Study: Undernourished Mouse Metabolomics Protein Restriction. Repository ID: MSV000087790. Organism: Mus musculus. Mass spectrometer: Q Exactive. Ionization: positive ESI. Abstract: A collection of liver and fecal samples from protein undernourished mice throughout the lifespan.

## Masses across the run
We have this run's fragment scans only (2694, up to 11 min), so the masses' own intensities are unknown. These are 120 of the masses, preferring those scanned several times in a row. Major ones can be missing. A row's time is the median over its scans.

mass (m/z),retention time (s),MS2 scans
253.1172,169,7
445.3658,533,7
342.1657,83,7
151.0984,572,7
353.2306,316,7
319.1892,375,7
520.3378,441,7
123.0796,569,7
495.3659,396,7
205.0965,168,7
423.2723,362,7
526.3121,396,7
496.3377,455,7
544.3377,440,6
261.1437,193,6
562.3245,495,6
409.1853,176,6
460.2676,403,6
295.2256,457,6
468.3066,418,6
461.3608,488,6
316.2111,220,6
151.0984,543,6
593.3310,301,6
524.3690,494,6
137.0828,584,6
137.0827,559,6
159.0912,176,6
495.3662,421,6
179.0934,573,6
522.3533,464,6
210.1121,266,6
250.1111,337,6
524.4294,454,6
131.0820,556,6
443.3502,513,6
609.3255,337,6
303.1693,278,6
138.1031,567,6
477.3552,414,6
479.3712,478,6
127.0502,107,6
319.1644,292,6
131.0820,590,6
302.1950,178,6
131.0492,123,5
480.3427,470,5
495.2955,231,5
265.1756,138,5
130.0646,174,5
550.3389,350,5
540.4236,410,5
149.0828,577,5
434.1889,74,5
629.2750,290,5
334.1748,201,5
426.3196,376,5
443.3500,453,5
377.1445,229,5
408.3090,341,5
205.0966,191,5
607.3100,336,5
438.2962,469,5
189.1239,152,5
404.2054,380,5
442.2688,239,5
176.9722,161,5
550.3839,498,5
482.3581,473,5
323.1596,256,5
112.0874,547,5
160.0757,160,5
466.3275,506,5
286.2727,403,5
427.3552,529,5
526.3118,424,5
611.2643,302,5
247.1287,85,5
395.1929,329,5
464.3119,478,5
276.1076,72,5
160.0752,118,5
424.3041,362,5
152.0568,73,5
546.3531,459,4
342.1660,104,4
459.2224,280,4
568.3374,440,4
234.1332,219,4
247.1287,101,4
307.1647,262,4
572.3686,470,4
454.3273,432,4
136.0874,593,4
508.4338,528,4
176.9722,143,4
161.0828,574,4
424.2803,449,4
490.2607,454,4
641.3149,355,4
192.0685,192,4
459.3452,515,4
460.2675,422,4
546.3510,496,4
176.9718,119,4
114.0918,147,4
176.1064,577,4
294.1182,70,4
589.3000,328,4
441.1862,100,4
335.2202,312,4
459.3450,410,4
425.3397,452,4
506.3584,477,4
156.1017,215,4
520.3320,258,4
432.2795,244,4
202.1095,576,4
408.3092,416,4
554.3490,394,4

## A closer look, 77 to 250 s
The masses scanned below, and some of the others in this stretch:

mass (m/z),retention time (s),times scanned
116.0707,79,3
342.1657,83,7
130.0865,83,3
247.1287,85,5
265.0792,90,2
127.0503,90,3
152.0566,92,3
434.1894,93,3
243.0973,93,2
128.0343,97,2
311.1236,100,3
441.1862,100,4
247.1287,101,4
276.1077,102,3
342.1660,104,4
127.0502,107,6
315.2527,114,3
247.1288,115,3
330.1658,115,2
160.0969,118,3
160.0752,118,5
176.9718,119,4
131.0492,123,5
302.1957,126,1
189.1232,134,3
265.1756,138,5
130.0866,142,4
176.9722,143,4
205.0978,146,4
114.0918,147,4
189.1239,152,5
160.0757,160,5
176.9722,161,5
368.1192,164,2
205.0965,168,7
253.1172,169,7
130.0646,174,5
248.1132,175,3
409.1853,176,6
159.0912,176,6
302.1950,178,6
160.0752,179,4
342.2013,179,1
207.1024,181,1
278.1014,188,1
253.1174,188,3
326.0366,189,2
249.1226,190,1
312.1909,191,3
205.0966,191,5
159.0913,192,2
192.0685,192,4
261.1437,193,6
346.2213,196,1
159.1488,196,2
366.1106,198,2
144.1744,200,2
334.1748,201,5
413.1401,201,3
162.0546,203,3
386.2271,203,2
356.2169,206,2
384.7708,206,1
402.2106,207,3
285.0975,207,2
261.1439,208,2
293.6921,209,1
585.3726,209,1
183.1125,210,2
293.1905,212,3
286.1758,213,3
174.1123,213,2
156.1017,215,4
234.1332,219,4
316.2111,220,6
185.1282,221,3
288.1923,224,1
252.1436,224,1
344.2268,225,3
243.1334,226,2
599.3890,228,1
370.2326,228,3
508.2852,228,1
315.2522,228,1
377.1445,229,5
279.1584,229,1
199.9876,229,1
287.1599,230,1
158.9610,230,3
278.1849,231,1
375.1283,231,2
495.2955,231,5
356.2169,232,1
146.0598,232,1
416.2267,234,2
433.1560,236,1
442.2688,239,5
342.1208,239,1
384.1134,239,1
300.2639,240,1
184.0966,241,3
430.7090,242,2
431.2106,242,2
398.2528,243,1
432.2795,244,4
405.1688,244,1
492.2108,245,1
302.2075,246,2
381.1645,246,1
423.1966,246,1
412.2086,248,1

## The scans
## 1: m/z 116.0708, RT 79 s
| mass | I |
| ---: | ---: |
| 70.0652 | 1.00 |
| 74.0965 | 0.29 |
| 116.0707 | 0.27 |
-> [M+H]+ of C5H9NO2, probably Proline, O=C(O)C1CCCN1. Class: Carboxylic acids and derivatives.
Peaks: 116.0707 = C5H10NO2+ (precursor); 70.0652 = C4H8N+ pyrrolinium (proline/pyrrolidine immonium)
Chance of each structure for C5H9NO2 [M+H]+: 0.80 Proline, O=C(O)C1CCCN1; 0.03 2-(prop-1-enylamino)acetic acid, CC=CNCC(=O)O; 0.17 not listed

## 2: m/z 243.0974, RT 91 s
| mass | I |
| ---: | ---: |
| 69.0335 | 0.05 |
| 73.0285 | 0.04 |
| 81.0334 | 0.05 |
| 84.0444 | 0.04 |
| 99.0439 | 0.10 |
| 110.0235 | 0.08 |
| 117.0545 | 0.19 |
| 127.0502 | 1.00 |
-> Putatively Thymidine (C10H14N2O5, [M+H]+): Cc1cn(C2CC(O)C(CO)O2)c(=O)nc1O. (Pyrimidine nucleosides).
Peaks: 127.0502 = C5H7N2O2+ from *n1cc(C)c(O)nc1=O; 117.0545 = C5H9O3+ from *C1CC(O)C(CO)O1; 110.0235 = C5H4NO2+; 99.0439 = C5H7O2+; 84.0444 = C4H6NO+; 81.0334 = C5H5O+; 73.0285 = C3H5O2+; 69.0335 = C4H5O+

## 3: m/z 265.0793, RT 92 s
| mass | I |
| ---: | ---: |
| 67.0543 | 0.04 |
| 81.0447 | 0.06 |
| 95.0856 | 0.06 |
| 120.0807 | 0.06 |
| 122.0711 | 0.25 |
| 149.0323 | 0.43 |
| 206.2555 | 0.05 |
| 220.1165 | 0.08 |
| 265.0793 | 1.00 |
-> Appears at about the same time as scan 2, and the two masses fit one molecule, C10H14N2O5, as [M+H]+ there and [M+Na]+ here. Tentatively Thymidine, Cc1cn(C2CC(O)C(CO)O2)c(=O)[nH]c1=O (C10H14N2O5, [M+Na]+). Class: Pyrimidine nucleosides.
Peaks: 265.0793 = C10H14N2NaO5+ (precursor); 149.0323 = C5H6N2NaO2+; 122.0711 = C8H10O+•; 120.0807 = C8H10N+; 95.0856 = C7H11+; 81.0447 = C4H5N2+; 67.0543 = C5H7+
Chance of each structure for C10H14N2O5 [M+Na]+: 0.64 Thymidine, Cc1cn(C2CC(O)C(CO)O2)c(=O)[nH]c1=O; 0.04 Cc1cn(C2OCC(O)C2CO)c(=O)nc1O; 0.32 not listed

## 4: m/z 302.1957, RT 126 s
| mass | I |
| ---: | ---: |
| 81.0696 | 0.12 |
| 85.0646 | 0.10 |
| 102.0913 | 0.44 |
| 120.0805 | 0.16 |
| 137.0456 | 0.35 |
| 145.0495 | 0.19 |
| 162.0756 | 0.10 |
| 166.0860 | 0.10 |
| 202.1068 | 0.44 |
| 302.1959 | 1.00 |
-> Ion C15H28NO5+, likely [M+H]+ of C15H27NO5; structure open.
Peaks: 302.1959 = C15H28NO5+ (precursor); 202.1068 = C9H16NO4+; 166.0860 = C9H12NO2+; 162.0756 = C6H12NO4+; 145.0495 = C6H9O4+; 137.0456 = C7H7NO2+•; 120.0805 = C8H10N+; 102.0913 = C5H12NO+; 85.0646 = C5H9O+; 81.0696 = C6H9+
Chance of each structure for C15H27NO5 [M+H]+: 0.52 CC1(C)CC(O)CC(C)(C)N1CCOC(=O)CCC(=O)O; 0.48 not listed

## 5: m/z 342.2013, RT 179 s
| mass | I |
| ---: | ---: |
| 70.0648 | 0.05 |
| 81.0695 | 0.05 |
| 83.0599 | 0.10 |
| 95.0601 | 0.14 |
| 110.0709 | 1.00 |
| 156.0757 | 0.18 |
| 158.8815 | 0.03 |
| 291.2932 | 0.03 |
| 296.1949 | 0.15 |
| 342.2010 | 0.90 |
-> Ion C16H28N3O5+, likely [M+H]+ of C16H27N3O5; structure open. Class: Carboxylic acids and derivatives.
Peaks: 342.2010 = C16H28N3O5+ (precursor); 296.1949 = C15H26N3O3+ (loss of CH2O2); 156.0757 = C6H10N3O2+; 110.0709 = C5H8N3+; 95.0601 = C5H7N2+; 83.0599 = C4H7N2+; 81.0695 = C6H9+; 70.0648 = C4H8N+
Chance of each structure for C16H27N3O5 [M+H]+: 0.16 O=C(CC(O)CCCCCCCO)NC(Cc1cnc[nH]1)C(=O)O (in silico); 0.84 not listed

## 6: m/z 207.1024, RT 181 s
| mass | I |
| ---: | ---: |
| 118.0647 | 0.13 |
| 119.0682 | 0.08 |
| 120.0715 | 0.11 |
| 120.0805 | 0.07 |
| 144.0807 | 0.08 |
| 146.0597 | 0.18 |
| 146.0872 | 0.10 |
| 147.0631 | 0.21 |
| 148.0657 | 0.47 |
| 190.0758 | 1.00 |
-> Tentative composition C11H13N2O2+. The selected precursor is its M+2 isotope peak.

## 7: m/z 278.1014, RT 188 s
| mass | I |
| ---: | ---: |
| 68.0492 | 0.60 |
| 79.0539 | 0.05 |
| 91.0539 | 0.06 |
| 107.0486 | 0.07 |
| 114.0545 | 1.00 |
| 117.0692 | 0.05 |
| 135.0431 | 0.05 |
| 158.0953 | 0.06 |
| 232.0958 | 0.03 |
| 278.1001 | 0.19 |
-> Ion C14H16NO5+, likely [M+H]+ of C14H15NO5; structure open.
Peaks: 278.1001 = C14H16NO5+ (precursor); 158.0953 = C11H12N+; 135.0431 = C8H7O2+; 117.0692 = C9H9+; 114.0545 = C5H8NO2+; 107.0486 = C7H7O+; 91.0539 = C7H7+; 79.0539 = C6H7+; 68.0492 = C4H6N+

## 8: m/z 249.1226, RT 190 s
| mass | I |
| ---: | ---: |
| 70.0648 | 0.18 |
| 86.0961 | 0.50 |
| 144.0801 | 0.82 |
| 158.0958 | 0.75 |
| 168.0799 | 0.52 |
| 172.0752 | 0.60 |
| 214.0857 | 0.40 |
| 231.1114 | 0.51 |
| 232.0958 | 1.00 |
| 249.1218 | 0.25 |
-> Composition C13H17N2O3+; not identified further.
Peaks: 249.1218 = C13H17N2O3+ (precursor); 232.0958 = C13H14NO3+ (loss of NH3); 231.1114 = C13H15N2O2+ (loss of H2O); 214.0857 = C13H12NO2+ (loss of H2O + NH3); 172.0752 = C11H10NO+ (loss of C2H7NO2); 168.0799 = C12H10N+; 158.0958 = C11H12N+ (loss of C2H5NO3); 144.0801 = C10H10N+; 86.0961 = C5H12N+; 70.0648 = C4H8N+
Chance of each structure for C13H16N2O3 [M+H]+: 0.20 2-amino-3-[2-(2-hydroxyethyl)-1H-indol-3-yl]propanoic acid, NC(Cc1c(CCO)[nH]c2ccccc12)C(=O)O; 0.80 not listed

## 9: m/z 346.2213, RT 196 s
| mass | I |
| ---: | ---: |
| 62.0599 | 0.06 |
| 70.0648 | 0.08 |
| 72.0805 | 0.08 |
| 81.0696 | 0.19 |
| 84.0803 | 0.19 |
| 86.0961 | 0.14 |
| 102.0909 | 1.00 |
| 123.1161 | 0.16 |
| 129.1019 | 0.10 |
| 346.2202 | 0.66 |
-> Ion C17H32NO6+, likely [M+H]+ of C17H31NO6; structure open.
Peaks: 346.2202 = C17H32NO6+ (precursor); 123.1161 = C9H15+; 102.0909 = C5H12NO+; 86.0961 = C5H12N+; 84.0803 = C5H10N+; 81.0696 = C6H9+; 72.0805 = C4H10N+; 70.0648 = C4H8N+; 62.0599 = C2H8NO+
Chance of each structure for C17H31NO6 [M+H]+: 0.16 CC1(C)CC(OC(=O)CCC(=O)OCCO)CC(C)(C)N1CCO (in silico); 0.05 CC1(C)CC(OCCOC(=O)CCC(=O)O)CC(C)(C)N1CCO (in silico); 0.79 not listed

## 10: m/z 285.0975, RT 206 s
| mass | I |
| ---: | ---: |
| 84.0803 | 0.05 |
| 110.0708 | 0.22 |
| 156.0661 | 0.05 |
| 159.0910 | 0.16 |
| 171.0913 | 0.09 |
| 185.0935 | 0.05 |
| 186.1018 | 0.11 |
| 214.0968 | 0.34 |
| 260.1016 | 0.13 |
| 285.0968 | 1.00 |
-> Ranked ion formulas (unconfirmed): C14H13N4O3+, score 0.53. Top candidate: [M+H]+ of C14H12N4O3. Under C14H13N4O3+: peaks explained: 214.0968 C12H12N3O+, 186.1018 C11H12N3+, 171.0913 C11H11N2+, 159.0910 C10H11N2+, 110.0708 C5H8N3+.

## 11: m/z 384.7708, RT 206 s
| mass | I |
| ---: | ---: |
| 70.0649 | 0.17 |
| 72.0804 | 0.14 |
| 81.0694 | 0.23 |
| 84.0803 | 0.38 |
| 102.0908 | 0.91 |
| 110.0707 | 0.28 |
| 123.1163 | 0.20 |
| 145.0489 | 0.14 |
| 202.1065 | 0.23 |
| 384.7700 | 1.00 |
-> Fragments with one fitting formula: 123.1163 C9H15+, 84.0803 C5H10N+, 81.0694 C6H9+, 72.0804 C4H10N+, 70.0649 C4H8N+.

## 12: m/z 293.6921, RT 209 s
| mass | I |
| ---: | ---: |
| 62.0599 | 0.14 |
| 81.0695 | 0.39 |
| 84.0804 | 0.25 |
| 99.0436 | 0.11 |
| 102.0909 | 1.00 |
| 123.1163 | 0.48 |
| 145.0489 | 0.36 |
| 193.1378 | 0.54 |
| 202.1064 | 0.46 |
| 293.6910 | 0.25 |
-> Fragments with one fitting formula: 84.0804 C5H10N+, 81.0695 C6H9+, 62.0599 C2H8NO+.

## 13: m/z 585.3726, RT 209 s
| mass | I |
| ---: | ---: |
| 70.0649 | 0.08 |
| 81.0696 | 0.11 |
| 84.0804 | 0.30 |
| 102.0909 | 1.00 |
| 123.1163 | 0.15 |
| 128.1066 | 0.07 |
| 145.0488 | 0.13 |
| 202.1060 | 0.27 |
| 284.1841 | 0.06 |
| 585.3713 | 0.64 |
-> Ranked ion formulas (unconfirmed): C30H53N2O9+, score 0.12. Fragments with one fitting formula: 123.1163 C9H15+, 84.0804 C5H10N+, 81.0696 C6H9+, 70.0649 C4H8N+.

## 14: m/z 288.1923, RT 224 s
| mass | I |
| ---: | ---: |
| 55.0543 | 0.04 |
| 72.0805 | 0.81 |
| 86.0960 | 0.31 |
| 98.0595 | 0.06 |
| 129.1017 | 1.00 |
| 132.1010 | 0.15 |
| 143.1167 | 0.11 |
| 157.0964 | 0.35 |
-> Ion C13H26N3O4+, likely [M+H]+ of C13H25N3O4; structure open. A better scan would help confirm this.
Peaks: 157.0964 = C7H13N2O2+; 143.1167 = C7H15N2O+; 132.1010 = C6H14NO2+; 129.1017 = C6H13N2O+; 98.0595 = C5H8NO+; 86.0960 = C5H12N+; 72.0805 = C4H10N+; 55.0543 = C4H7+
Chance of each structure for C13H25N3O4 [M+H]+: 0.11 Val-Gly-Ile, CCC(C)C(NC(=O)CNC(=O)C(N)C(C)C)C(=O)O; 0.09 Val-Gly-Leu, CC(C)CC(NC(=O)CNC(=O)C(N)C(C)C)C(=O)O; 0.03 Gly-Val-Leu, CC(C)CC(NC(=O)C(NC(=O)CN)C(C)C)C(=O)O; 0.77 not listed

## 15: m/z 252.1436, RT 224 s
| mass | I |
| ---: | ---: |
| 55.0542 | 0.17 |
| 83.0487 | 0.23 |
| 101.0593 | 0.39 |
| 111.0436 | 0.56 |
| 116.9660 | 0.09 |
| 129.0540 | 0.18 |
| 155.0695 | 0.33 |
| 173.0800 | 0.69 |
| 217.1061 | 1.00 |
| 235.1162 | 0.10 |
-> Tentatively 6-[2-(2-hydroxyethoxy)ethoxy]-6-oxohexanoic acid, O=C(O)CCCCC(=O)OCCOCCO (C10H18O6, [M+NH4]+).
Peaks: 235.1162 = C10H19O6+ (loss of NH3); 217.1061 = C10H17O5+ (loss of H2O + NH3); 173.0800 = C8H13O4+; 155.0695 = C8H11O3+; 129.0540 = C6H9O3+; 111.0436 = C6H7O2+; 101.0593 = C5H9O2+; 83.0487 = C5H7O+; 55.0542 = C4H7+
Chance of each structure for C10H18O6 [M+NH4]+: 0.62 6-[2-(2-hydroxyethoxy)ethoxy]-6-oxohexanoic acid, O=C(O)CCCCC(=O)OCCOCCO; 0.15 bis(2-hydroxyethyl) hexanedioate, O=C(CCCCC(=O)OCCO)OCCO; 0.23 not listed

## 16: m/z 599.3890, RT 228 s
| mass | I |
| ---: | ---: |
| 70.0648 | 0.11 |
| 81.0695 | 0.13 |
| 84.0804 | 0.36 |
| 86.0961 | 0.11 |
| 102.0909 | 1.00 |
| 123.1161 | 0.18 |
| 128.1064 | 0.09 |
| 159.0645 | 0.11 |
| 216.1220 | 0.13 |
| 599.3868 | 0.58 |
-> Ranked ion formulas (unconfirmed): C31H55N2O9+, score 0.10. Fragments with one fitting formula: 123.1161 C9H15+, 86.0961 C5H12N+, 84.0804 C5H10N+, 81.0695 C6H9+, 70.0648 C4H8N+.

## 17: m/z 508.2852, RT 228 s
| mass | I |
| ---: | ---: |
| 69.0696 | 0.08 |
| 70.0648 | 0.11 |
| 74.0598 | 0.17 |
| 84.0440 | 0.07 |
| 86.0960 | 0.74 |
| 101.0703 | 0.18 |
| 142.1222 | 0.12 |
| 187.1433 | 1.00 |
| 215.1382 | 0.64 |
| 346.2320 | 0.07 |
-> Ranked ion formulas (unconfirmed): C22H42N3O10+, score 0.08. Fragments with one fitting formula: 101.0703 C4H9N2O+, 86.0960 C5H12N+, 84.0440 C4H6NO+, 74.0598 C3H8NO+, 70.0648 C4H8N+, 69.0696 C5H9+.

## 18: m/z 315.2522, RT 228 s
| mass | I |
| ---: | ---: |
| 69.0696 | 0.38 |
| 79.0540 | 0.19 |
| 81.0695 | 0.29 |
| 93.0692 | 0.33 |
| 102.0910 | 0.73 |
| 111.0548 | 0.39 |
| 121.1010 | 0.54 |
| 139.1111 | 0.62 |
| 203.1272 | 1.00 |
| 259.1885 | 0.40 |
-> Mass differences fit C4H8 to 259.1885. Fragments with one fitting formula: 111.0548 C5H7N2O+, 93.0692 C7H9+, 81.0695 C6H9+, 79.0540 C6H7+, 69.0696 C5H9+.

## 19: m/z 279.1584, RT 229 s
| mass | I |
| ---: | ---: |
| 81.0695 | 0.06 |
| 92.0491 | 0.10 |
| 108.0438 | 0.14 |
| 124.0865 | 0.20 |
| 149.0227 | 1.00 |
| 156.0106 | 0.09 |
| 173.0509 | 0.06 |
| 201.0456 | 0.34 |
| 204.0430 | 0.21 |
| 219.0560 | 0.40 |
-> [M+H]+ of C16H22O4; probably Dibutyl phthalate, CCCCOC(=O)c1ccccc1C(=O)OCCCC or a near isomer.

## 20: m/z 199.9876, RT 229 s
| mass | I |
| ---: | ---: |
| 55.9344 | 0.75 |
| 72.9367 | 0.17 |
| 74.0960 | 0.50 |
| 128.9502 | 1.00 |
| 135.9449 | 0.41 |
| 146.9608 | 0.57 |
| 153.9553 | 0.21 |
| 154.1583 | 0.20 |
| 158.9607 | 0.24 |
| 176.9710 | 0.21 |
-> Reads as inorganic or metal-containing ion.

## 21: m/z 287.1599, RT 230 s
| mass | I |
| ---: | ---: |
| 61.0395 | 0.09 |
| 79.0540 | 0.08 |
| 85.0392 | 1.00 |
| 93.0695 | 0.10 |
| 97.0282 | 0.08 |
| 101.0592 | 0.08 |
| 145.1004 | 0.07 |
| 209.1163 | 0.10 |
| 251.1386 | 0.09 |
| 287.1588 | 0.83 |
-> Ion C13H23N2O5+, likely [M+H]+ of C13H22N2O5; structure open. A better scan would help confirm this.
Peaks: 287.1588 = C13H23N2O5+ (precursor); 251.1386 = C13H19N2O3+ (loss of 2 H2O); 209.1163 = C12H17O3+ (loss of CH6N2O2); 145.1004 = C11H13+; 101.0592 = C5H9O2+; 97.0282 = C5H5O2+; 93.0695 = C7H9+; 85.0392 = C3H5N2O+; 79.0540 = C6H7+
Chance of each structure for C13H22N2O5 [M+H]+: 0.11 O=C(O)CCCCCCCC(C(=O)O)C1CNC(=O)N1 (in silico); 0.89 not listed

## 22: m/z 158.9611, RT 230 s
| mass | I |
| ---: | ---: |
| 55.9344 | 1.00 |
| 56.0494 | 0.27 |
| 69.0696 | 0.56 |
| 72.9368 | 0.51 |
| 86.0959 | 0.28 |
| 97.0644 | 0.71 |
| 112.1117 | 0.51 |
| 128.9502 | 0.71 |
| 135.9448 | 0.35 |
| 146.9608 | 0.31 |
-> Reads as inorganic or metal-containing ion. A better scan would help confirm this.

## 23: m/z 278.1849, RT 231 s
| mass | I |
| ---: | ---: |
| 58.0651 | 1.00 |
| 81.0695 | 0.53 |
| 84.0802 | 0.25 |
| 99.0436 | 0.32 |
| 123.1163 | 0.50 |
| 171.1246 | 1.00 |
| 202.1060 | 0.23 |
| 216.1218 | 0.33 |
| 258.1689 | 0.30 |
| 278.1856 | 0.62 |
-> Ranked ion formulas (unconfirmed): C15H24N3O2+, score 0.11. Fragments with one fitting formula: 123.1163 C9H15+, 84.0802 C5H10N+, 81.0695 C6H9+, 58.0651 C3H8N+.

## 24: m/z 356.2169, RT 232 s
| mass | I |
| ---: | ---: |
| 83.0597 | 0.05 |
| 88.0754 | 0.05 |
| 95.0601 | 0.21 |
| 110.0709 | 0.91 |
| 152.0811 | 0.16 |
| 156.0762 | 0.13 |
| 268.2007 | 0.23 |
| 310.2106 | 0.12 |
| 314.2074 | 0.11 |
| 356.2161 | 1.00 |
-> [M+H]+ of C17H29N3O5, probably N(alpha)-acetyl-N(tele)-(1,4-dihydroxynonan-3-yl)-histidine, CCCCCC(O)C(CCO)n1cnc(CC(NC(C)=O)C(=O)O)c1. Class: Carboxylic acids and derivatives.
Peaks: 356.2161 = C17H30N3O5+ (precursor); 310.2106 = C16H28N3O3+ (loss of CH2O2); 268.2007 = C14H26N3O2+ (loss of C3H4O3); 156.0762 = C6H10N3O2+; 152.0811 = C7H10N3O+; 110.0709 = C5H8N3+ histidine immonium; 95.0601 = C5H7N2+; 88.0754 = C4H10NO+; 83.0597 = C4H7N2+
Chance of each structure for C17H29N3O5 [M+H]+: 0.77 N(alpha)-acetyl-N(tele)-(1,4-dihydroxynonan-3-yl)-histidine, CCCCCC(O)C(CCO)n1cnc(CC(NC(C)=O)C(=O)O)c1; 0.23 not listed

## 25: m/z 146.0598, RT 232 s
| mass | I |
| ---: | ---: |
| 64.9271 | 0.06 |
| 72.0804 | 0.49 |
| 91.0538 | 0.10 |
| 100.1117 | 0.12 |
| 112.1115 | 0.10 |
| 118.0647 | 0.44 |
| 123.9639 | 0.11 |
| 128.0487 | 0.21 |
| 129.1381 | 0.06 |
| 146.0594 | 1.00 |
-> Composition C9H8NO+; not identified further.

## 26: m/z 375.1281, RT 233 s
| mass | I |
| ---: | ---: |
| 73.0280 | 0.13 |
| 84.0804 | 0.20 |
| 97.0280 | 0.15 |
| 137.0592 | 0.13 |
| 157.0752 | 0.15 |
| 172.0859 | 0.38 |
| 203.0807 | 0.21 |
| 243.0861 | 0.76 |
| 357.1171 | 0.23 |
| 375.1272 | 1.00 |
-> Ion C17H19N4O6+, likely [M+H]+ of C17H18N4O6; structure open. Class: Pteridines and derivatives.
Peaks: 375.1272 = C17H19N4O6+ (precursor); 357.1171 = C17H17N4O5+ (loss of H2O); 243.0861 = C12H11N4O2+; 203.0807 = C11H11N2O2+; 172.0859 = C10H10N3+; 157.0752 = C10H9N2+; 137.0592 = C8H9O2+; 97.0280 = C5H5O2+; 84.0804 = C5H10N+; 73.0280 = C3H5O2+

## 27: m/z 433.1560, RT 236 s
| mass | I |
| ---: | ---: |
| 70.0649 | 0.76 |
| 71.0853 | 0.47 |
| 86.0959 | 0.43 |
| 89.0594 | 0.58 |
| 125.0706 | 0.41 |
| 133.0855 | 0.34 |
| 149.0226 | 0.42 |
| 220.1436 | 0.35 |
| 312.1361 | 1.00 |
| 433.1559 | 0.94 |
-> Fragments with one fitting formula: 125.0706 C6H9N2O+, 89.0594 C4H9O2+, 86.0959 C5H12N+, 71.0853 C5H11+, 70.0649 C4H8N+.

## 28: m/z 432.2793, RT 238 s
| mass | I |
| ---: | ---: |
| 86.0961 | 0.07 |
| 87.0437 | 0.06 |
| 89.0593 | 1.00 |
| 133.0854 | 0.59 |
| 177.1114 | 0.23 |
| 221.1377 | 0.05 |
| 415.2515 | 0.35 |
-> [M+NH4]+ of C18H38O10, probably Nonaethylene glycol, OCCOCCOCCOCCOCCOCCOCCOCCOCCO. Class: Organooxygen compounds.
Peaks: 415.2515 = C18H39O10+ (loss of NH3); 221.1377 = C10H21O5+ from *CCOCCOCCOCCOCCO; 177.1114 = C8H17O4+ from *CCOCCOCCOCCO; 133.0854 = C6H13O3+ from *CCOCCOCCO; 89.0593 = C4H9O2+ from *CCOCCO; 87.0437 = C4H7O2+
Chance of each structure for C18H38O10 [M+NH4]+: 0.88 Nonaethylene glycol, OCCOCCOCCOCCOCCOCCOCCOCCOCCO; 0.12 not listed

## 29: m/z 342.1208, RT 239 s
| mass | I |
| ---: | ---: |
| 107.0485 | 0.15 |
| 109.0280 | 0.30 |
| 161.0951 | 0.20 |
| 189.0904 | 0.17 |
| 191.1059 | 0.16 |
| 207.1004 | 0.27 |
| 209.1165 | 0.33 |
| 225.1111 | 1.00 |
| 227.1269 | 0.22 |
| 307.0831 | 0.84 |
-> Tentative composition C12H24NO8S+.
Peaks: 307.0831 = C12H19O7S+ (loss of H2O + NH3); 161.0951 = C11H13O+; 109.0280 = C6H5O2+; 107.0485 = C7H7O+
Chance of each structure for C12H20O8S [M+NH4]+: 0.11 O=C(O)CCCCCCCC(=O)CC(C(=O)O)S(=O)(=O)O (in silico); 0.89 not listed

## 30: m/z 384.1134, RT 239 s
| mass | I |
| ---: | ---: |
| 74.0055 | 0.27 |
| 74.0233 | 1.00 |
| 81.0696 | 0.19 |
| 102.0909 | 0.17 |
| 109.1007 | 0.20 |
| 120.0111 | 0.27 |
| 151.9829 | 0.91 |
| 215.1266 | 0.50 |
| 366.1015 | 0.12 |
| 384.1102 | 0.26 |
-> Ranked ion formulas (unconfirmed): C14H26NO7S2+, score 0.67; C16H23N3O4PS+, score 0.09. Top candidate: [M+H]+ of C14H25NO7S2. Under C14H26NO7S2+: peaks explained: 366.1015 C14H24NO6S2+, 215.1266 C11H19O4+, 120.0111 C3H6NO2S+, 109.1007 C8H13+, 102.0909 C5H12NO+, 81.0696 C6H9+, 74.0233 C2H4NO2+, 74.0055 C2H4NS+. Mass differences fit H2O to 366.1015.

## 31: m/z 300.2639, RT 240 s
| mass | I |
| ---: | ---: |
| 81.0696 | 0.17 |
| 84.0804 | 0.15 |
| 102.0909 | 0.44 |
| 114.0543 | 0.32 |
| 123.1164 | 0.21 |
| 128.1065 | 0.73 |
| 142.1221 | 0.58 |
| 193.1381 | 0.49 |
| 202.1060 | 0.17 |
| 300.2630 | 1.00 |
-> Tentative composition C16H34N3O2+. A better scan would help confirm this.
Peaks: 300.2630 = C16H34N3O2+ (precursor); 142.1221 = C8H16NO+; 128.1065 = C7H14NO+; 123.1164 = C9H15+; 114.0543 = C5H8NO2+; 102.0909 = C5H12NO+; 84.0804 = C5H10N+; 81.0696 = C6H9+

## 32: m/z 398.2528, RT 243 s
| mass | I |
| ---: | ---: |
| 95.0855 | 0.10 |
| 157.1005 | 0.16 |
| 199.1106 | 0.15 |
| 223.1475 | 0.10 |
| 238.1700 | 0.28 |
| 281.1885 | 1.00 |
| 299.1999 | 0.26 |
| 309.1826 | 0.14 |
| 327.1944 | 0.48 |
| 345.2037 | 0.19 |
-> Tentative composition C21H36NO6+.
Peaks: 345.2037 = C21H29O4+ (loss of 2 H2O + NH3); 327.1944 = C21H27O3+; 309.1826 = C21H25O2+; 299.1999 = C20H27O2+; 281.1885 = C20H25O+; 238.1700 = C18H22+•; 199.1106 = C14H15O+; 157.1005 = C12H13+; 95.0855 = C7H11+

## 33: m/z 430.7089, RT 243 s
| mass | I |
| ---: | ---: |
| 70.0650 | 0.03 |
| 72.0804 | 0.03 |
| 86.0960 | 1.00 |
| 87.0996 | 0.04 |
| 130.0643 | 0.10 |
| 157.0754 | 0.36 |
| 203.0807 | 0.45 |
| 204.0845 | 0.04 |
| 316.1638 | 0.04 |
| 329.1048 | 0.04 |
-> Fragments with one fitting formula: 157.0754 C10H9N2+, 130.0643 C9H8N+, 86.0960 C5H12N+.

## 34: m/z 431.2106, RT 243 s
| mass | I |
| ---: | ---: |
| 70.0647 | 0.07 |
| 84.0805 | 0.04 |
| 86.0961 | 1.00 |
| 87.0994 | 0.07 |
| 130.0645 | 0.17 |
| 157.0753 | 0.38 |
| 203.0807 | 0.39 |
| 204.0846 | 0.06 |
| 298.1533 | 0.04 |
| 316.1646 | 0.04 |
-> Tentative composition C18H31N4O8+. The call may need more than this one scan.
Peaks: 298.1533 = C17H20N3O2+; 203.0807 = C11H11N2O2+; 157.0753 = C10H9N2+; 130.0645 = C9H8N+; 86.0961 = C5H12N+; 84.0805 = C5H10N+; 70.0647 = C4H8N+
Chance of each structure for C18H30N4O8 [M+H]+: 0.10 CC(C)C(NC(=O)C(CCC(=O)O)NC(=O)C1CCCN1C(=O)C(N)CO)C(=O)O (in silico); 0.90 not listed

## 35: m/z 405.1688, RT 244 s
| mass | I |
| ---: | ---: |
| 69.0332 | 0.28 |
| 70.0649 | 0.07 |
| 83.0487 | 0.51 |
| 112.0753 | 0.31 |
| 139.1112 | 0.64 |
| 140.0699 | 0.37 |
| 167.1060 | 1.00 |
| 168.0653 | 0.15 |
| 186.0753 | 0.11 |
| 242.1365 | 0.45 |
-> Fragments with one fitting formula: 168.0653 C8H10NO3+, 70.0649 C4H8N+.

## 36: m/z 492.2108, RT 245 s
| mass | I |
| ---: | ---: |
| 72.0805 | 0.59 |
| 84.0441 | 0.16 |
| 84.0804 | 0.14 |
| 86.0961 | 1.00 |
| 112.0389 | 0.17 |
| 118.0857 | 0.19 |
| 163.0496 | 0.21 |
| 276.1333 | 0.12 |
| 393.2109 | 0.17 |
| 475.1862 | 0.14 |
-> Ranked ion formulas (unconfirmed): C27H30N3O6+, score 0.83. Top candidate: [M+H]+ of C27H29N3O6. Under C27H30N3O6+: fragments: 475.1862 C27H27N2O6+, 276.1333 C14H18N3O3+, 163.0496 C8H7N2O2+, 118.0857 C5H12NO2+, 112.0389 C5H6NO2+, 86.0961 C5H12N+, 84.0804 C5H10N+, 84.0441 C4H6NO+, 72.0805 C4H10N+. Mass differences fit NH3 to 475.1862.

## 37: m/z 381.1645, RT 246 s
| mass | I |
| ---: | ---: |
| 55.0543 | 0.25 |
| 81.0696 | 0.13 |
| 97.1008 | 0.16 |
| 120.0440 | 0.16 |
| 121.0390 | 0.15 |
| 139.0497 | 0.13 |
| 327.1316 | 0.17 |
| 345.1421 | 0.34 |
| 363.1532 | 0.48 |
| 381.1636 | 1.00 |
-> Tentative composition C18H25N2O7+. A better scan would help confirm this.
Peaks: 381.1636 = C18H25N2O7+ (precursor); 363.1532 = C18H23N2O6+ (loss of H2O); 345.1421 = C18H21N2O5+ (loss of 2 H2O); 327.1316 = C18H19N2O4+ (loss of 3 H2O); 139.0497 = C6H7N2O2+; 121.0390 = C6H5N2O+; 120.0440 = C7H6NO+; 97.1008 = C7H13+; 81.0696 = C6H9+; 55.0543 = C4H7+

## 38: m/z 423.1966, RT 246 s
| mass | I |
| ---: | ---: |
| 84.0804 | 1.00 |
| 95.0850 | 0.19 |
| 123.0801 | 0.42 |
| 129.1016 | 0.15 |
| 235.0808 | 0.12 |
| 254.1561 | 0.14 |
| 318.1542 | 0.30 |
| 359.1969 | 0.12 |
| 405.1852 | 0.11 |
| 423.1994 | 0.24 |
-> Ion C18H35N2O5S2+, likely [M+H]+ of C18H34N2O5S2; structure open. Class: Carboxylic acids and derivatives.
Peaks: 423.1994 = C18H35N2O5S2+ (precursor); 405.1852 = C18H33N2O4S2+ (loss of H2O); 359.1969 = C17H31N2O4S+ (loss of CH4OS); 318.1542 = C15H28NO2S2+; 254.1561 = C14H24NOS+; 235.0808 = C10H19O2S2+; 129.1016 = C6H13N2O+; 123.0801 = C8H11O+; 95.0850 = C7H11+; 84.0804 = C5H10N+

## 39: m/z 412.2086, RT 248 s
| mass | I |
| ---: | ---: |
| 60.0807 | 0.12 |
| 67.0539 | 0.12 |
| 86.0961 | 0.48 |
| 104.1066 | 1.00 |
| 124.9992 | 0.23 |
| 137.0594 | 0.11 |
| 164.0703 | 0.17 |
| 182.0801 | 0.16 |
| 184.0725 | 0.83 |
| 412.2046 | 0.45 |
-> Tentatively the lipid LPC 9:1;O (C17H34NO8P, [M+H]+).
Peaks: 412.2046 = C17H35NO8P+ (precursor); 184.0725 = C5H15NO4P+; 182.0801 = C9H12NO3+; 164.0703 = C9H10NO2+; 137.0594 = C8H9O2+; 124.9992 = C2H6O4P+; 104.1066 = C5H14NO+; 86.0961 = C5H12N+; 67.0539 = C5H7+; 60.0807 = C3H10N+

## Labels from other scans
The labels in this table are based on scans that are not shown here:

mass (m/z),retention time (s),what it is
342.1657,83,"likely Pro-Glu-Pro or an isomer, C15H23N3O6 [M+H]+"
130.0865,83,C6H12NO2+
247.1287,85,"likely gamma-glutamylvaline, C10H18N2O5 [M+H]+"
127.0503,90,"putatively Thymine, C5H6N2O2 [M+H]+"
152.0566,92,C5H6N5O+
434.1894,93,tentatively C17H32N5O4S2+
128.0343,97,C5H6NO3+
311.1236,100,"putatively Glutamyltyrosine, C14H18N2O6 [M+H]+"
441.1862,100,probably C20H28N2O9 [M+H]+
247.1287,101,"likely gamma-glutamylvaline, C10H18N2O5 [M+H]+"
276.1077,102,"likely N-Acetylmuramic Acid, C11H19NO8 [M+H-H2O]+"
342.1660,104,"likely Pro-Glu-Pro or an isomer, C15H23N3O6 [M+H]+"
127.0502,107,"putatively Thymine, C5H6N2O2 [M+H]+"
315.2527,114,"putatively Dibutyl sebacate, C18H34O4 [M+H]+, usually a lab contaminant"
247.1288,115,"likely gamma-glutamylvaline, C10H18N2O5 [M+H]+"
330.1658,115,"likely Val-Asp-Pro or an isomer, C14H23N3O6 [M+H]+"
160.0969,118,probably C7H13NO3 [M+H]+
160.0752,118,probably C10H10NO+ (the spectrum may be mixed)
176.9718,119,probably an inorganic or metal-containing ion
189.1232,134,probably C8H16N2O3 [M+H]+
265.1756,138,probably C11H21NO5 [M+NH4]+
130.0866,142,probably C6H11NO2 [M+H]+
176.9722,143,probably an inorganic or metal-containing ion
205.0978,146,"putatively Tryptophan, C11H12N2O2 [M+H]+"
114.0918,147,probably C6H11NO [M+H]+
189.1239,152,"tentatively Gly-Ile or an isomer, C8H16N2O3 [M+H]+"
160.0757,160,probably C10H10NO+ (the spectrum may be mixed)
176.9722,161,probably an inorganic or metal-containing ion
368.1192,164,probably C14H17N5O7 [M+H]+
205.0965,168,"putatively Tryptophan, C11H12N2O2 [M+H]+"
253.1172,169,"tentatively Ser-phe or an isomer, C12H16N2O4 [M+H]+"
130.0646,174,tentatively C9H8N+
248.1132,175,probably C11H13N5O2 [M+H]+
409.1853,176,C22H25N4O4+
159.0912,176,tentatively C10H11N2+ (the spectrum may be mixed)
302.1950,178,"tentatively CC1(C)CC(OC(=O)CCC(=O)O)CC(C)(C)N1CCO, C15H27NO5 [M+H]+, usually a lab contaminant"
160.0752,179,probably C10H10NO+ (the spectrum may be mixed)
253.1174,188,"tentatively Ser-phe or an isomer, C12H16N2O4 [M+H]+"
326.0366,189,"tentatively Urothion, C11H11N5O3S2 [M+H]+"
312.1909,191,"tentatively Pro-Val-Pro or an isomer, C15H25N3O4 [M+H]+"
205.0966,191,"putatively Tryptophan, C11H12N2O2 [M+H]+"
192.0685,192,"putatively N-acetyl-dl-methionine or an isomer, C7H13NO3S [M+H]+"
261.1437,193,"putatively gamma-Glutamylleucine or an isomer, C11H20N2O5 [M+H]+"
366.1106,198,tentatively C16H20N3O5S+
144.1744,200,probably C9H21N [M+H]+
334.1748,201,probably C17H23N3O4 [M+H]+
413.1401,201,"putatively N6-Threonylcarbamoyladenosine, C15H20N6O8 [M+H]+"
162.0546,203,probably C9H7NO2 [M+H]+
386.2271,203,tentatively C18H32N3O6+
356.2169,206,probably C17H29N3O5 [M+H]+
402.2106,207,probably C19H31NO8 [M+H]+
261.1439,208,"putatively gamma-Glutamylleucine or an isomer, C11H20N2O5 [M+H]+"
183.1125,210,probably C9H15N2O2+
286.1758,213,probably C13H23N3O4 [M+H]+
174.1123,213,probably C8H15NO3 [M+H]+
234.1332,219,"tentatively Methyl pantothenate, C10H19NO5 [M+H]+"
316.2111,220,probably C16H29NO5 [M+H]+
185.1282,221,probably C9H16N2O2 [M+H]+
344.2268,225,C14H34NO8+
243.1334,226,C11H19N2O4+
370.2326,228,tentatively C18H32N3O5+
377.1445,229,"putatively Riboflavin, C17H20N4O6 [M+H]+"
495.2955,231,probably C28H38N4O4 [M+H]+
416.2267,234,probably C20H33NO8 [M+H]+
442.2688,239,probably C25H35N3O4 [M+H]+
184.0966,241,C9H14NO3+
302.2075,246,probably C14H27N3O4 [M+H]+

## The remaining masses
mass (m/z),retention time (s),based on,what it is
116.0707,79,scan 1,"likely Proline, C5H9NO2 [M+H]+"
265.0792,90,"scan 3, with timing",probably [M+Na]+ of the molecule that gives 243.0973 (putatively Thymidine)
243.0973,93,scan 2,"putatively Thymidine, C10H14N2O5 [M+H]+"
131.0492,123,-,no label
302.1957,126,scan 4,probably C15H27NO5 [M+H]+
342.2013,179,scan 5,probably C16H27N3O5 [M+H]+
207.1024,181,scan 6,perhaps an isotope peak of C11H13N2O2+
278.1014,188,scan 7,probably C14H15NO5 [M+H]+
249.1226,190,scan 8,C13H17N2O3+
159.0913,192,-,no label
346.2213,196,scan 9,probably C17H31NO6 [M+H]+
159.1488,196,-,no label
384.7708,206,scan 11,no label
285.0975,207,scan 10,no label
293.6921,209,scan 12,no label
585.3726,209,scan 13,no label
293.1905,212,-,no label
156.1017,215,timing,probably [M+H-H2O]+ of the molecule that gives 174.1123 (C8H15NO3)
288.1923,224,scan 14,probably C13H25N3O4 [M+H]+
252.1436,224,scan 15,"tentatively 6-[2-(2-hydroxyethoxy)ethoxy]-6-oxohexanoic acid, C10H18O6 [M+NH4]+, usually a lab contaminant"
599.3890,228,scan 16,no label
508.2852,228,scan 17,no label
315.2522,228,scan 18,no label
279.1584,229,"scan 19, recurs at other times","likely Dibutyl phthalate or an isomer, C16H22O4 [M+H]+, usually a lab contaminant (perhaps background, or a peak's tail)"
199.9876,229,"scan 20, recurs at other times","probably an inorganic or metal-containing ion (perhaps background, or a peak's tail)"
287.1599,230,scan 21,probably C13H22N2O5 [M+H]+
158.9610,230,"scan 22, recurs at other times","probably an inorganic or metal-containing ion (perhaps background, or a peak's tail)"
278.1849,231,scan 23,no label
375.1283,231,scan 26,probably C17H18N4O6 [M+H]+
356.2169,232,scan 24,"likely N(alpha)-acetyl-N(tele)-(1,4-dihydroxynonan-3-yl)-histidine, C17H29N3O5 [M+H]+"
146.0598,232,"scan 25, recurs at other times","probably C9H8NO+ (perhaps background, or a peak's tail)"
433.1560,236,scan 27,no label
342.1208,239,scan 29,tentatively C12H24NO8S+
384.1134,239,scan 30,no label
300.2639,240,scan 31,tentatively C16H34N3O2+
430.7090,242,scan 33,no label
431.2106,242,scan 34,tentatively C18H31N4O8+
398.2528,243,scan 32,tentatively C21H36NO6+
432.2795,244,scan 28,"likely Nonaethylene glycol, C18H38O10 [M+NH4]+, usually a lab contaminant"
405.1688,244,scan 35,no label
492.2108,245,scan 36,no label
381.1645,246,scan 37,tentatively C18H25N2O7+
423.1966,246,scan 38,probably C18H34N2O5S2 [M+H]+
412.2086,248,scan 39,"tentatively LPC 9:1;O, C17H34NO8P [M+H]+"

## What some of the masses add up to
- At 93 s, 2 masses probably come from one molecule, putatively Thymidine (C10H14N2O5): 243.0973 [M+H]+ and 265.0792 [M+Na]+.
- At 213 s, 2 masses probably come from one molecule, C8H15NO3: 174.1123 [M+H]+ and 156.1017 [M+H-H2O]+.